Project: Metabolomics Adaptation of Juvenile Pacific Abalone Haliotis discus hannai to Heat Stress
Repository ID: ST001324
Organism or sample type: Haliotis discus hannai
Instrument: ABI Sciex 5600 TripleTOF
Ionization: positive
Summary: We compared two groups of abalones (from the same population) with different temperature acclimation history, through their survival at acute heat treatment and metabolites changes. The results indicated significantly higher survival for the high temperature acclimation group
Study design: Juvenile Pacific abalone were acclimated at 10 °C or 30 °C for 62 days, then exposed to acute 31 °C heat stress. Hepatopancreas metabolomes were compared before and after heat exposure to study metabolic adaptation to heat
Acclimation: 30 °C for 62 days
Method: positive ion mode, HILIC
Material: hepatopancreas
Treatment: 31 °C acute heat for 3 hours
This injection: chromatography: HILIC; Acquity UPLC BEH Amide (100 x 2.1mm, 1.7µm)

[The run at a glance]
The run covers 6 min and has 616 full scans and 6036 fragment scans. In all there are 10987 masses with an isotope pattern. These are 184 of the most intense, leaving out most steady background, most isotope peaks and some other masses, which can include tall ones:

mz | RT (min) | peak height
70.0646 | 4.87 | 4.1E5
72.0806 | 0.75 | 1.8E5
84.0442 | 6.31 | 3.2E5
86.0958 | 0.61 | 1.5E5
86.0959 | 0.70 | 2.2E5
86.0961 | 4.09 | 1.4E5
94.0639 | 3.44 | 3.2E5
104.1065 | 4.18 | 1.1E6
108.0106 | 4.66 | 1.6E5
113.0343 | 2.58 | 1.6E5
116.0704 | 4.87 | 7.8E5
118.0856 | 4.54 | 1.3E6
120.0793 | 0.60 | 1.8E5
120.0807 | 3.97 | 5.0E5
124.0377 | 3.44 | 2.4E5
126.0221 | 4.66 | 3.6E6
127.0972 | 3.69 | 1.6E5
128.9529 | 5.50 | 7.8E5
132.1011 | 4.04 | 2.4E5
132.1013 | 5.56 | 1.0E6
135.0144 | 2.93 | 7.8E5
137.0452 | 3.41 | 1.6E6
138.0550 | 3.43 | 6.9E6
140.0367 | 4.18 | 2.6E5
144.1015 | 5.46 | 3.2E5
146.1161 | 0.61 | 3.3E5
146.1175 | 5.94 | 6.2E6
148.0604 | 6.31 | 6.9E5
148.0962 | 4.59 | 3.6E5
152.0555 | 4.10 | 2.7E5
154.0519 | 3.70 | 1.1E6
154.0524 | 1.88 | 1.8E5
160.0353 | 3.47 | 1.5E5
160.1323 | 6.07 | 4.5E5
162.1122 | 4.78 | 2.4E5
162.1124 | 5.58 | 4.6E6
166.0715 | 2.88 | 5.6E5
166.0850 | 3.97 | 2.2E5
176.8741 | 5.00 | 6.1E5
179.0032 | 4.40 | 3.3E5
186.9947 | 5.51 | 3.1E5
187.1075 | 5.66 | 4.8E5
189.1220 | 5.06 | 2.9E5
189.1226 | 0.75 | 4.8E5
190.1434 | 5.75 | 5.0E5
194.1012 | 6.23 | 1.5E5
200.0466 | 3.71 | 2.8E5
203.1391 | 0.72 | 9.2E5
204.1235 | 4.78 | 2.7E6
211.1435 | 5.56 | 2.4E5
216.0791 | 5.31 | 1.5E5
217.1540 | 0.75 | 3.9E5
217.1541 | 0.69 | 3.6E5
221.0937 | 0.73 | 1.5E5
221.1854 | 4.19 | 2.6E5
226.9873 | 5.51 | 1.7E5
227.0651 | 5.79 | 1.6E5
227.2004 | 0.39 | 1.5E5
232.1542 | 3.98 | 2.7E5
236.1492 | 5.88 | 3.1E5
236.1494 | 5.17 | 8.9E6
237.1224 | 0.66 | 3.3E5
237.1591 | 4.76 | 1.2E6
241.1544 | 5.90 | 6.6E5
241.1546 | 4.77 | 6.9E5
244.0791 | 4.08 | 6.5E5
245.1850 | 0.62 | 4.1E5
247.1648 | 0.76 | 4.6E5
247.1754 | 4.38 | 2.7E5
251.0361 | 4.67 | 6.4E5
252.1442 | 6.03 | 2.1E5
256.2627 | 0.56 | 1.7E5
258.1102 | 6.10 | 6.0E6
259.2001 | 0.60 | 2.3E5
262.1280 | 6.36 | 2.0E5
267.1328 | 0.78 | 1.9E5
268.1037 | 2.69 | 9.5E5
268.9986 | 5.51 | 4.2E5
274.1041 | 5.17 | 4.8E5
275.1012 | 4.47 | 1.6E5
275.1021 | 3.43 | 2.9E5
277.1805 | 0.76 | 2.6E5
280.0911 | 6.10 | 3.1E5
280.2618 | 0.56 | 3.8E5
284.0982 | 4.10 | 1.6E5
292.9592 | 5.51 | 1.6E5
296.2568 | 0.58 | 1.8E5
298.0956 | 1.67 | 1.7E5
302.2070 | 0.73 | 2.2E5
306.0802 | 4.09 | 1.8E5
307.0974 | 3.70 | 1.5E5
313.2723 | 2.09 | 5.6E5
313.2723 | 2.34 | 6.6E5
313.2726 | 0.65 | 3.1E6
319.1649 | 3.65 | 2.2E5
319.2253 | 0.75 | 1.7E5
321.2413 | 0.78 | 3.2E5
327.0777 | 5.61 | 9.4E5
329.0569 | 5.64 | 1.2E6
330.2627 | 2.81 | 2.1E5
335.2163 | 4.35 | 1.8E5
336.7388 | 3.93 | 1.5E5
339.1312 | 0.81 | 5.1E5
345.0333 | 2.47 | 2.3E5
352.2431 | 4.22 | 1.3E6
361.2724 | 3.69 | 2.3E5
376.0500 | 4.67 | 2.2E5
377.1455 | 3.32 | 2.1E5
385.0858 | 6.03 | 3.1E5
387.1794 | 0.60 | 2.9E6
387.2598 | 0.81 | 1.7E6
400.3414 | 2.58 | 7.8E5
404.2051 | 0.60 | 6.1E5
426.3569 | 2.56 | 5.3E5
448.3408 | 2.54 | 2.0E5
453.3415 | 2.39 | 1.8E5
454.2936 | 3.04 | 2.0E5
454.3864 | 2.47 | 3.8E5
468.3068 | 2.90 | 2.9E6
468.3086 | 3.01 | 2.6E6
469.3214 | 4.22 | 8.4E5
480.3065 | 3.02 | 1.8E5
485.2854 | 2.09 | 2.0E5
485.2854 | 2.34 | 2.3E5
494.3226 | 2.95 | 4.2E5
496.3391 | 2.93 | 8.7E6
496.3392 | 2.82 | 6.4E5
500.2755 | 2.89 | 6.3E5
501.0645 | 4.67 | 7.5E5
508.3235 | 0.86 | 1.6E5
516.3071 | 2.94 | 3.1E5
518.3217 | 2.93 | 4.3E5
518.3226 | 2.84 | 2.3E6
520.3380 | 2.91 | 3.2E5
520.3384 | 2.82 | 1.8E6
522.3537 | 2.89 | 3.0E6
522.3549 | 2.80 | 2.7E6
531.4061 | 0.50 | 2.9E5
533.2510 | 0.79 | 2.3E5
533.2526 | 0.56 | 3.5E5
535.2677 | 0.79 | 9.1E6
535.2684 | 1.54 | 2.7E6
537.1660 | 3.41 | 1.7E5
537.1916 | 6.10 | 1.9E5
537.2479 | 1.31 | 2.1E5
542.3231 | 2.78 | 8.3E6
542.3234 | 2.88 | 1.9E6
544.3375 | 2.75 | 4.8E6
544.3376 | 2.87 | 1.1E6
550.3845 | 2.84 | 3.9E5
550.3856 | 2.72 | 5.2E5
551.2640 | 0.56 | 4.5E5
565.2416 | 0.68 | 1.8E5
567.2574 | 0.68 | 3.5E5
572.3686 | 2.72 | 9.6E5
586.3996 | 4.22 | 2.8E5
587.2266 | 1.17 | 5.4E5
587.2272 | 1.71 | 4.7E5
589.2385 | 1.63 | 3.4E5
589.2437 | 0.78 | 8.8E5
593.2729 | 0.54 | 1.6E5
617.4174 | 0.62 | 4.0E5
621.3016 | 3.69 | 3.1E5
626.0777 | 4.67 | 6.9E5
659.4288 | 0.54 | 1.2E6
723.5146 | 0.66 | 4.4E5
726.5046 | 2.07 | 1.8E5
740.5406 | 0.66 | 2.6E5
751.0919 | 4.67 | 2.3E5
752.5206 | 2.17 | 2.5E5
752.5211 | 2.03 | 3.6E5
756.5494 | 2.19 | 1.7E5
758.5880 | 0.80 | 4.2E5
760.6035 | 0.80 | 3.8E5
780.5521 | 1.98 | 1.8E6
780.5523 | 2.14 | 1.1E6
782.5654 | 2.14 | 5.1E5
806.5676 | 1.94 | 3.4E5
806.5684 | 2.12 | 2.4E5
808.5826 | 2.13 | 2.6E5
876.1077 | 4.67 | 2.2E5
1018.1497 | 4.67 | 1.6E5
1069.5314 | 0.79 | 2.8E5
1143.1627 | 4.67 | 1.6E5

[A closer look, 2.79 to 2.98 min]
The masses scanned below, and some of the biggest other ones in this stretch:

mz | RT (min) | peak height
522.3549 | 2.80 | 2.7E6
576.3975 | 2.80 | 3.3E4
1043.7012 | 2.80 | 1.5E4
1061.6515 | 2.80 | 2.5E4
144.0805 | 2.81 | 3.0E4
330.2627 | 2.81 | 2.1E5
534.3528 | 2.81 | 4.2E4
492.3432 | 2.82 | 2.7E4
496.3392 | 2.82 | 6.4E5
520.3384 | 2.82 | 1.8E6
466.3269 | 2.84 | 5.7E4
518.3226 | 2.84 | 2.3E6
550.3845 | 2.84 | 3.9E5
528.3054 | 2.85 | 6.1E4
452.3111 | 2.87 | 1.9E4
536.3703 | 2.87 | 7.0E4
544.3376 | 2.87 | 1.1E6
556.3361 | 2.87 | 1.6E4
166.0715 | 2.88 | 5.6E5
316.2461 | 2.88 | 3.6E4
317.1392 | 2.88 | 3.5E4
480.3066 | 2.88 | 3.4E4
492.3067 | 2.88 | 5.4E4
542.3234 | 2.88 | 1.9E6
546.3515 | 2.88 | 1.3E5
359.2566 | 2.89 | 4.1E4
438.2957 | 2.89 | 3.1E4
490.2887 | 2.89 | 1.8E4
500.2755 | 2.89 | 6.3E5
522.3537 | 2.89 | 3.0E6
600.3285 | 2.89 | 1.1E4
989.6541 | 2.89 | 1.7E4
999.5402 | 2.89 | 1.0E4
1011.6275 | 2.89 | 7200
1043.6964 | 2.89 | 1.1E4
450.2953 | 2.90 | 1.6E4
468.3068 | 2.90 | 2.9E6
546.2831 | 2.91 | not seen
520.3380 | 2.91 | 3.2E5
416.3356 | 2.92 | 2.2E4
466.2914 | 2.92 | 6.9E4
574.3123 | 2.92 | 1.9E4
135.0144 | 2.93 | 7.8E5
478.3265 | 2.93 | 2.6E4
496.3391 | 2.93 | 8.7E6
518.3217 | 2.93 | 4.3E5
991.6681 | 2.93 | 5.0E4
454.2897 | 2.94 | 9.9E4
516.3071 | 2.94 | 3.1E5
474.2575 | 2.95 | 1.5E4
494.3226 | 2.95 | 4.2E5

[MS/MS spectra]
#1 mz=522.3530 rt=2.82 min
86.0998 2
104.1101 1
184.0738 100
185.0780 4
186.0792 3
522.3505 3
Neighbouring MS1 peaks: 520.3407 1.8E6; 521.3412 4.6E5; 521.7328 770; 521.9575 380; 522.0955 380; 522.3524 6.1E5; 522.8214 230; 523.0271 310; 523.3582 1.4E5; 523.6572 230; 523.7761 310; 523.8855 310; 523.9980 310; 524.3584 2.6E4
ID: Composition C26H53NO7P+; not identified further. Estimated probability 1.00.
Peaks: 184.0738 = C5H15NO4P+

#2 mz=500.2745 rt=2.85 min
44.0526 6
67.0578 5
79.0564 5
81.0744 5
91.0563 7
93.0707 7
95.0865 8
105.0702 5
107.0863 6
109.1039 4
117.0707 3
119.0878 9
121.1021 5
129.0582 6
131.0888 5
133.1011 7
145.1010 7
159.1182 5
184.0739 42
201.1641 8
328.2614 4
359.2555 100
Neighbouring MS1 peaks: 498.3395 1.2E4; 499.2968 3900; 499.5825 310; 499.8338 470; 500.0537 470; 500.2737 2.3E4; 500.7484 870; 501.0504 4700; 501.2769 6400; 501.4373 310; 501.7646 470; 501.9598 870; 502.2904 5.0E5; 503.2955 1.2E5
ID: Composition C25H43NO7P+; not identified further. Estimated probability 1.00.
Peaks: 79.0564 = C6H7+ | 91.0563 = C7H7+ | 93.0707 = C7H9+ | 95.0865 = C7H11+ | 105.0702 = C8H9+ | 107.0863 = C8H11+ | 119.0878 = C9H11+ | 121.1021 = C9H13+ | 133.1011 = C10H13+ | 145.1010 = C11H13+ | 159.1182 = C12H15+ | 184.0739 = C5H15NO4P+ | 201.1641 = C15H21+

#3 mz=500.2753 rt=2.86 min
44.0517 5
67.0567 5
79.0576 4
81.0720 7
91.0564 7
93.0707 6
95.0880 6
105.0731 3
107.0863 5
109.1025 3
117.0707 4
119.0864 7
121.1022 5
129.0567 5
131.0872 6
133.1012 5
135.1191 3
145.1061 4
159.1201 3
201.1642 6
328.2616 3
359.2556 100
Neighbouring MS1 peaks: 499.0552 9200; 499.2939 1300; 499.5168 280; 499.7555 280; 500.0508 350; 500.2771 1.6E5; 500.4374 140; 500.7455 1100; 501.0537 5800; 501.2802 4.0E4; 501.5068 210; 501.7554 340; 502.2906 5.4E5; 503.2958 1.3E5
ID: Composition C25H43NO7P+; not identified further. Estimated probability 1.00. Class: Glycerophospholipids.
Peaks: 81.0720 = C6H9+ | 91.0564 = C7H7+ | 93.0707 = C7H9+ | 107.0863 = C8H11+ | 117.0707 = C9H9+ | 119.0864 = C9H11+ | 121.1022 = C9H13+ | 129.0567 = C6H9O3+ | 131.0872 = C10H11+ | 133.1012 = C10H13+ | 201.1642 = C15H21+

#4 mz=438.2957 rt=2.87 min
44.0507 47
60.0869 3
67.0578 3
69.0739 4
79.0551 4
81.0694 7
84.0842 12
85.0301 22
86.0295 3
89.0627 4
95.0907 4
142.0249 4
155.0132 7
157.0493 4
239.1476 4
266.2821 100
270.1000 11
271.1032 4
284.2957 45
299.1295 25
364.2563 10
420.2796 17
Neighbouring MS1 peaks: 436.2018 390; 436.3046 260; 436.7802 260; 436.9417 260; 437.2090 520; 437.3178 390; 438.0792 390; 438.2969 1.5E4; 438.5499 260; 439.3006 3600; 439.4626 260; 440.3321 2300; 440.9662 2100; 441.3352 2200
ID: Tentative composition C21H45NO6P+.

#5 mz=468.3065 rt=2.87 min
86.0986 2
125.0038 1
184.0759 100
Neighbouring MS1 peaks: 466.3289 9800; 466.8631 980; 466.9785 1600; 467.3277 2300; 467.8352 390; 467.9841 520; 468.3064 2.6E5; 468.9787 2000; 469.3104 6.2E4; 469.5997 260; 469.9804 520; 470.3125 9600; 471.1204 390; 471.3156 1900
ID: Composition C22H47NO7P+; not identified further. Estimated probability 1.00. Class: Glycerophospholipids.

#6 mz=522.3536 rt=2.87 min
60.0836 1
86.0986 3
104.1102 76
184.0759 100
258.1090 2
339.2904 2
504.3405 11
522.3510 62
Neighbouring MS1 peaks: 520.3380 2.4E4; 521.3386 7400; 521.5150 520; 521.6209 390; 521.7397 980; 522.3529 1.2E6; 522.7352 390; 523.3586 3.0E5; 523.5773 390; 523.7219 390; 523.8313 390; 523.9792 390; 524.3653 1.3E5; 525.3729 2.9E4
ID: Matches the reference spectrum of LPC 18:1: C26H52NO7P, ion [M+H]+. The chain is known only by its carbons and double bonds.
Peaks: 86.0986 = C5H12N+ | 339.2904 = C21H39O3+

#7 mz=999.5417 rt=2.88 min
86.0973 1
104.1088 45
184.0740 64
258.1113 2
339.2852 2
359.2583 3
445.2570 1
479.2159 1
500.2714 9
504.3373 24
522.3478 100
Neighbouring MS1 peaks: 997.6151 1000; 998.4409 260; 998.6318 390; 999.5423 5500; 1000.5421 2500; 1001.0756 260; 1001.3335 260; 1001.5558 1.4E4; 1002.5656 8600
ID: Composition C50H85N2O14P2+; not identified further. Estimated probability 0.94. Class: Glycerophospholipids. Another ion of the same compound would help confirm this.
Peaks: 104.1088 = C5H14NO+ | 184.0740 = C5H15NO4P+

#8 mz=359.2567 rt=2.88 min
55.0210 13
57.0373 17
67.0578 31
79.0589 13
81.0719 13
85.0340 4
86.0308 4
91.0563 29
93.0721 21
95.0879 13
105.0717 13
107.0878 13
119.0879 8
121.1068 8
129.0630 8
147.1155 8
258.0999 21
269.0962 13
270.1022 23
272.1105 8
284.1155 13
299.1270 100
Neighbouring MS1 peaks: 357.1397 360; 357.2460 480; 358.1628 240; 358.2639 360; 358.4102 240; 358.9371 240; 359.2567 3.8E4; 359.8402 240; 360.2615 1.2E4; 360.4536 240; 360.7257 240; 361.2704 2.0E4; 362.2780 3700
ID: Appears at about the same time as scan 2, whose fragments include this mass, so it may be a piece formed before the scan. Going by this scan only: Tentative composition C23H35O3+. The call may need more than this one scan. Much of the strong signal is not assigned to this ion.

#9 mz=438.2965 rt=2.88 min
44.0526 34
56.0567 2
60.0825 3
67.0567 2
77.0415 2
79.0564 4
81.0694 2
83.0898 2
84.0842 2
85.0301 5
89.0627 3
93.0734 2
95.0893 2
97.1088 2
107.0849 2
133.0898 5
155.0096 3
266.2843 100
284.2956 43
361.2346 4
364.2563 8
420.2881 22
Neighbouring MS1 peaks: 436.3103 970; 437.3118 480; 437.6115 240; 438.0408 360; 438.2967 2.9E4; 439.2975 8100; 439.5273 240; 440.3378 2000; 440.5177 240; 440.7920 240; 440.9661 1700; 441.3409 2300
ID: Likely the lipid LPE O-16:1 (C21H44NO6P, [M+H]+). Estimated probability 0.72.
Peaks: 79.0564 = C6H7+ | 85.0301 = C4H5O2+ | 266.2843 = C18H36N+ | 284.2956 = C18H38NO+ | 420.2881 = C21H43NO5P+

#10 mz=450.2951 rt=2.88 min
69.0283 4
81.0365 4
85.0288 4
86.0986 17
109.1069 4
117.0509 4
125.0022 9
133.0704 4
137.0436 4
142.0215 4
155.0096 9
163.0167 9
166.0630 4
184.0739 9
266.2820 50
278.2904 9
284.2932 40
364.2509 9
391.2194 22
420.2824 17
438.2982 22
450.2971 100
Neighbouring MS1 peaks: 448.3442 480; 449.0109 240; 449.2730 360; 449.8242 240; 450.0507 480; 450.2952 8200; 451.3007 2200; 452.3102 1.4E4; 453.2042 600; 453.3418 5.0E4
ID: Tentative composition C22H45NO6P+. Another ion of the same compound would help confirm this.

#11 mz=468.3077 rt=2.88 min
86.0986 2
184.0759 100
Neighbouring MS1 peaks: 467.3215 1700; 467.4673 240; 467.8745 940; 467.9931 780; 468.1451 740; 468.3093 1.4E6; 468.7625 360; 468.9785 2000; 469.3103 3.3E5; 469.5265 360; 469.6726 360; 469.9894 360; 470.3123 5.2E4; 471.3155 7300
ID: Composition C22H47NO7P+; not identified further. Estimated probability 1.00.

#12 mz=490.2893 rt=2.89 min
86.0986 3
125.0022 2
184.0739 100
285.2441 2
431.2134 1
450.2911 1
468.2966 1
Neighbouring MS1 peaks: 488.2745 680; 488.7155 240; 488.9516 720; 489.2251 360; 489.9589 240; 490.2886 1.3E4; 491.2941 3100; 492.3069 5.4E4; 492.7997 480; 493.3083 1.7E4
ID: Composition C22H46NNaO7P+; not identified further. Estimated probability 0.98.

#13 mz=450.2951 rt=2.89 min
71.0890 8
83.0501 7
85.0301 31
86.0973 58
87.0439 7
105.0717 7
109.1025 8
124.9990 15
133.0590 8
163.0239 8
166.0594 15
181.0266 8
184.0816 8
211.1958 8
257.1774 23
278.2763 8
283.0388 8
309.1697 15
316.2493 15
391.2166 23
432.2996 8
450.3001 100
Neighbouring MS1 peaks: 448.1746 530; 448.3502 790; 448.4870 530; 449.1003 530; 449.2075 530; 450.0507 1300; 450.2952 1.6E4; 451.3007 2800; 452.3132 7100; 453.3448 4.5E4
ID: Tentative composition C22H45NO6P+. Another ion of the same compound would help confirm this.

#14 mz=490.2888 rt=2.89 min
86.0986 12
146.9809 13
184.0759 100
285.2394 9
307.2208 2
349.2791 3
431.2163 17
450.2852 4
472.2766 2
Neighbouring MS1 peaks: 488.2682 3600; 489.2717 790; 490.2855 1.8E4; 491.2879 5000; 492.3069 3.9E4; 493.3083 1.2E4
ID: Composition C22H46NNaO7P+; not identified further. Estimated probability 0.98.
Peaks: 86.0986 = C5H12N+ | 431.2163 = C19H37NaO7P+

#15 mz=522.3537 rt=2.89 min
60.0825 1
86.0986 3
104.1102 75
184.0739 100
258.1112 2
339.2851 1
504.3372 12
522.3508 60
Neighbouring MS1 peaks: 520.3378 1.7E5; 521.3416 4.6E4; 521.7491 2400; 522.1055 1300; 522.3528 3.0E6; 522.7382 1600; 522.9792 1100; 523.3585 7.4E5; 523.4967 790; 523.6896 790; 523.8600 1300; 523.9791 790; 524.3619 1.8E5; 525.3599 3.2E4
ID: LPC 18:1, C26H52NO7P, [M+H]+ (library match).
Peaks: 60.0825 = C3H10N+ | 86.0986 = C5H12N+ | 184.0739 = C5H15NO4P+ | 258.1112 = C8H21NO6P+

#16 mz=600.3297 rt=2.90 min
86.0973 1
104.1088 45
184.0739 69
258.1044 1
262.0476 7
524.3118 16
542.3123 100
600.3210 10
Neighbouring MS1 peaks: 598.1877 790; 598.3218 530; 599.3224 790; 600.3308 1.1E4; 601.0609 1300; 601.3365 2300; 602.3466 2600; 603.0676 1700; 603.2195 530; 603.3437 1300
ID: Tentative composition C30H51NO9P+. The call may need more than this one scan.

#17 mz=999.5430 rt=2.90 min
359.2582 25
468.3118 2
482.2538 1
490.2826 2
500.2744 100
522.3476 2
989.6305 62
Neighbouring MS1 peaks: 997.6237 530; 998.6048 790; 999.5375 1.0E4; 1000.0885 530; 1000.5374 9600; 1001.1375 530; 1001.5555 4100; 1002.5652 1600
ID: Tentative composition C50H85N2O14P2+. Another ion of the same compound would help confirm this.

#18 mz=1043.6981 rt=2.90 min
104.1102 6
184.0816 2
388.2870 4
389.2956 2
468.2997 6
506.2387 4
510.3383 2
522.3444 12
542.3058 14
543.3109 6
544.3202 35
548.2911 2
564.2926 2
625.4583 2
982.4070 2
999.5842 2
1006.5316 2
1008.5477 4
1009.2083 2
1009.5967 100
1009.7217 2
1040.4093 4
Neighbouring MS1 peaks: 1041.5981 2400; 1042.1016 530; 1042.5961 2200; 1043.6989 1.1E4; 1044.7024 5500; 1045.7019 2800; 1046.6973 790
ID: Tentative composition C52H105N2O14P2+. Another ion of the same compound would help confirm this.

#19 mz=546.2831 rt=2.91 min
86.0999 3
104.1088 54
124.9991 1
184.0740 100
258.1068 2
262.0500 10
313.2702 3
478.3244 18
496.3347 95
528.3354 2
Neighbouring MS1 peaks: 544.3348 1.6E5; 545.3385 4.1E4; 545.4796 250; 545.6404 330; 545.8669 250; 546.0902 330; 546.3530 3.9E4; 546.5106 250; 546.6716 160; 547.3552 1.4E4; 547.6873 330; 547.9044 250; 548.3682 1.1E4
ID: Tentatively the lipid LPC 18:5;O2 (C26H44NO9P, [M+H]+). Estimated probability 0.63.
Peaks: 104.1088 = C5H14NO+ | 184.0740 = C5H15NO4P+

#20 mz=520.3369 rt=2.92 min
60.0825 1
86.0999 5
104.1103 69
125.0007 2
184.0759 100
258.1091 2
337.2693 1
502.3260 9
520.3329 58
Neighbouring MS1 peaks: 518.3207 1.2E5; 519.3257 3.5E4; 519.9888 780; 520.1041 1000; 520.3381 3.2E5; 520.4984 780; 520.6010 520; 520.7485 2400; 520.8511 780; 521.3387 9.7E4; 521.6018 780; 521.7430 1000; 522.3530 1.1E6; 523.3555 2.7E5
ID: LPC 18:2, C26H50NO7P, [M+H]+ (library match).
Peaks: 60.0825 = C3H10N+

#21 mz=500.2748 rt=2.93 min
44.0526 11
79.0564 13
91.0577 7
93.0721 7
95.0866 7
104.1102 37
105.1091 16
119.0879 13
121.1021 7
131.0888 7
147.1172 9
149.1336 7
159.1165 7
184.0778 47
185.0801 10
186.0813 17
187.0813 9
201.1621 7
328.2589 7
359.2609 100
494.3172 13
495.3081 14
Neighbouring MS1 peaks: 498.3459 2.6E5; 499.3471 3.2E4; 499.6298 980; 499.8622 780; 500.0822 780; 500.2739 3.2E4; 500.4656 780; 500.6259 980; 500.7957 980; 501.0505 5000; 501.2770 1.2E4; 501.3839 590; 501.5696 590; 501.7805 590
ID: Composition C25H43NO7P+; not identified further. Estimated probability 0.98. Class: Glycerophospholipids. A better scan would help confirm this.
Peaks: 79.0564 = C6H7+ | 93.0721 = C7H9+ | 95.0866 = C7H11+ | 119.0879 = C9H11+ | 121.1021 = C9H13+ | 147.1172 = C11H15+ | 149.1336 = C11H17+ | 184.0778 = C12H10NO+ | 359.2609 = C23H35O3+

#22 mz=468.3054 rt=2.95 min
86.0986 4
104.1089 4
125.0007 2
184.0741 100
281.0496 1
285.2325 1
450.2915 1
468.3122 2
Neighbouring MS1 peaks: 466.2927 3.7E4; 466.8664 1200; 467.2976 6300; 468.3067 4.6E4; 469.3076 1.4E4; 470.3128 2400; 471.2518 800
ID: Fragments are those of a lysophosphatidylcholine. Mass fits LPC 14:0, C22H46NO7P, as [M+H]+.
Peaks: 184.0741 = C5H15NO4P+ | 468.3122 = C22H47NO7P+ precursor

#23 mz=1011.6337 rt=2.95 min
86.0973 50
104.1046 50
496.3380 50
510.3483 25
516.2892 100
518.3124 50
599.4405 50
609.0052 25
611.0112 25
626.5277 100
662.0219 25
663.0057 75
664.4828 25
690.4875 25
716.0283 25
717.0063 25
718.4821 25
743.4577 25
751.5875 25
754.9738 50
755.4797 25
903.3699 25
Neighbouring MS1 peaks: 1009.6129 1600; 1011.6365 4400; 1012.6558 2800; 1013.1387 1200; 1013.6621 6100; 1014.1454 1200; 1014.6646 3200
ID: Tentative composition C50H97N2O14P2+. Another ion of the same compound would help confirm this.

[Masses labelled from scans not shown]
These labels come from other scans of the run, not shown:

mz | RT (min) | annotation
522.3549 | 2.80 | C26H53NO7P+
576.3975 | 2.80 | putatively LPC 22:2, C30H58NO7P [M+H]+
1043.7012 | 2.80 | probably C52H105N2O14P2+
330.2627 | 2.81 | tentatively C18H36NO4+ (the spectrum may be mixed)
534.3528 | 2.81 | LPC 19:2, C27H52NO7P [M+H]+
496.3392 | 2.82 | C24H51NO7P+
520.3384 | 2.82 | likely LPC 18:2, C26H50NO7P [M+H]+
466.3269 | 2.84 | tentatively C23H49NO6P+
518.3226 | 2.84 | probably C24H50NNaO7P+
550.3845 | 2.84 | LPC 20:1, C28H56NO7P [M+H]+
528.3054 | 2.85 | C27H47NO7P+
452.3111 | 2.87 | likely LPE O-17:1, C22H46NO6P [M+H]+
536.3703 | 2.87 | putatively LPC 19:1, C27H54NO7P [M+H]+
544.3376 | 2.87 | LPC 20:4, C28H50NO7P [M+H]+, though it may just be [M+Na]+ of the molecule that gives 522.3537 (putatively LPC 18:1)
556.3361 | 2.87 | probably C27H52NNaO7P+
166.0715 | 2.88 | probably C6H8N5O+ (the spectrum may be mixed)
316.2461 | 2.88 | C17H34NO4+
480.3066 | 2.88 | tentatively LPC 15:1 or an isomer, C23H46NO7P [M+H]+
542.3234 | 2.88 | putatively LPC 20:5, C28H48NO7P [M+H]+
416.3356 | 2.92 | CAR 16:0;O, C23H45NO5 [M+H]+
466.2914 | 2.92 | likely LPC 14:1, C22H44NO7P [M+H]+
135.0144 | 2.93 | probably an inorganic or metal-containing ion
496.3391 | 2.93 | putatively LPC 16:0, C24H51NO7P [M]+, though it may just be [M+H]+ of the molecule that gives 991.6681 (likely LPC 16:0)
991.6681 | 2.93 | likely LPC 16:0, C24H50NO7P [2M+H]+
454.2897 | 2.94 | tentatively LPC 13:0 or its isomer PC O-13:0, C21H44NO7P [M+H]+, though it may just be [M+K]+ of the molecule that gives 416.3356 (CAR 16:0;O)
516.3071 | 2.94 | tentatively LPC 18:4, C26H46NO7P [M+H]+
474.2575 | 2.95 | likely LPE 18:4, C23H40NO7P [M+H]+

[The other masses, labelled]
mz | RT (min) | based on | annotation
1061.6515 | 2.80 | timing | probably [2M+Na]+ of the molecule that gives 520.3384 (likely LPC 18:2)
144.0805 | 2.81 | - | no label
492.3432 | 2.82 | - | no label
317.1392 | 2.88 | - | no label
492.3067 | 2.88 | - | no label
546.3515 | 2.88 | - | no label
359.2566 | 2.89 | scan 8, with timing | C23H35O3+, probably an in-source fragment of the molecule that gives 500.2755 (C25H43NO7P+)
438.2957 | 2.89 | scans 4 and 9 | likely LPE O-16:1, C21H44NO6P [M+H]+
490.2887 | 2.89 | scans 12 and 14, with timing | probably [M+Na]+ of the molecule that gives 468.3068 (LPC 14:0)
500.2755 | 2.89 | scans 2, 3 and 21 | C25H43NO7P+
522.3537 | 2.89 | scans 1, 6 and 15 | putatively LPC 18:1, C26H52NO7P [M+H]+
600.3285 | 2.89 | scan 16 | tentatively C30H51NO9P+
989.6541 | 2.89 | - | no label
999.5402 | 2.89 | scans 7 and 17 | probably C50H85N2O14P2+
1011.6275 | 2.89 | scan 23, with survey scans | probably an isotope peak of 1009.6247, and not the ion that its scan alone suggests
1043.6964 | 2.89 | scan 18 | tentatively C52H105N2O14P2+
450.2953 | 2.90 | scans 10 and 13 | tentatively C22H45NO6P+
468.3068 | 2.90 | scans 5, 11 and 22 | LPC 14:0, C22H46NO7P [M+H]+
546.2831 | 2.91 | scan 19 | tentatively LPC 18:5;O2, C26H44NO9P [M+H]+ (not in the survey scan, so doubtful)
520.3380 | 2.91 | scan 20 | putatively LPC 18:2, C26H50NO7P [M+H]+
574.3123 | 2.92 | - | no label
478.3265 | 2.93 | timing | probably [M+H-H2O]+ of the molecule that gives 991.6681 (likely LPC 16:0)
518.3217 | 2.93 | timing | probably [M+Na]+ of the molecule that gives 991.6681 (likely LPC 16:0)
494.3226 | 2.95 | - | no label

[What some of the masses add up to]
- At 2.82 min, 2 masses probably come from one molecule, likely LPC 18:2 (C26H50NO7P): 520.3384 [M+H]+ and 1061.6515 [2M+Na]+.
- At 2.90 min, 2 masses probably come from one molecule, LPC 14:0 (C22H46NO7P): 468.3068 [M+H]+ and 490.2887 [M+Na]+.
- At 2.93 min, 3 masses probably come from one molecule, likely LPC 16:0 (C24H50NO7P): 991.6681 [2M+H]+, 518.3217 [M+Na]+ and 478.3265 [M+H-H2O]+.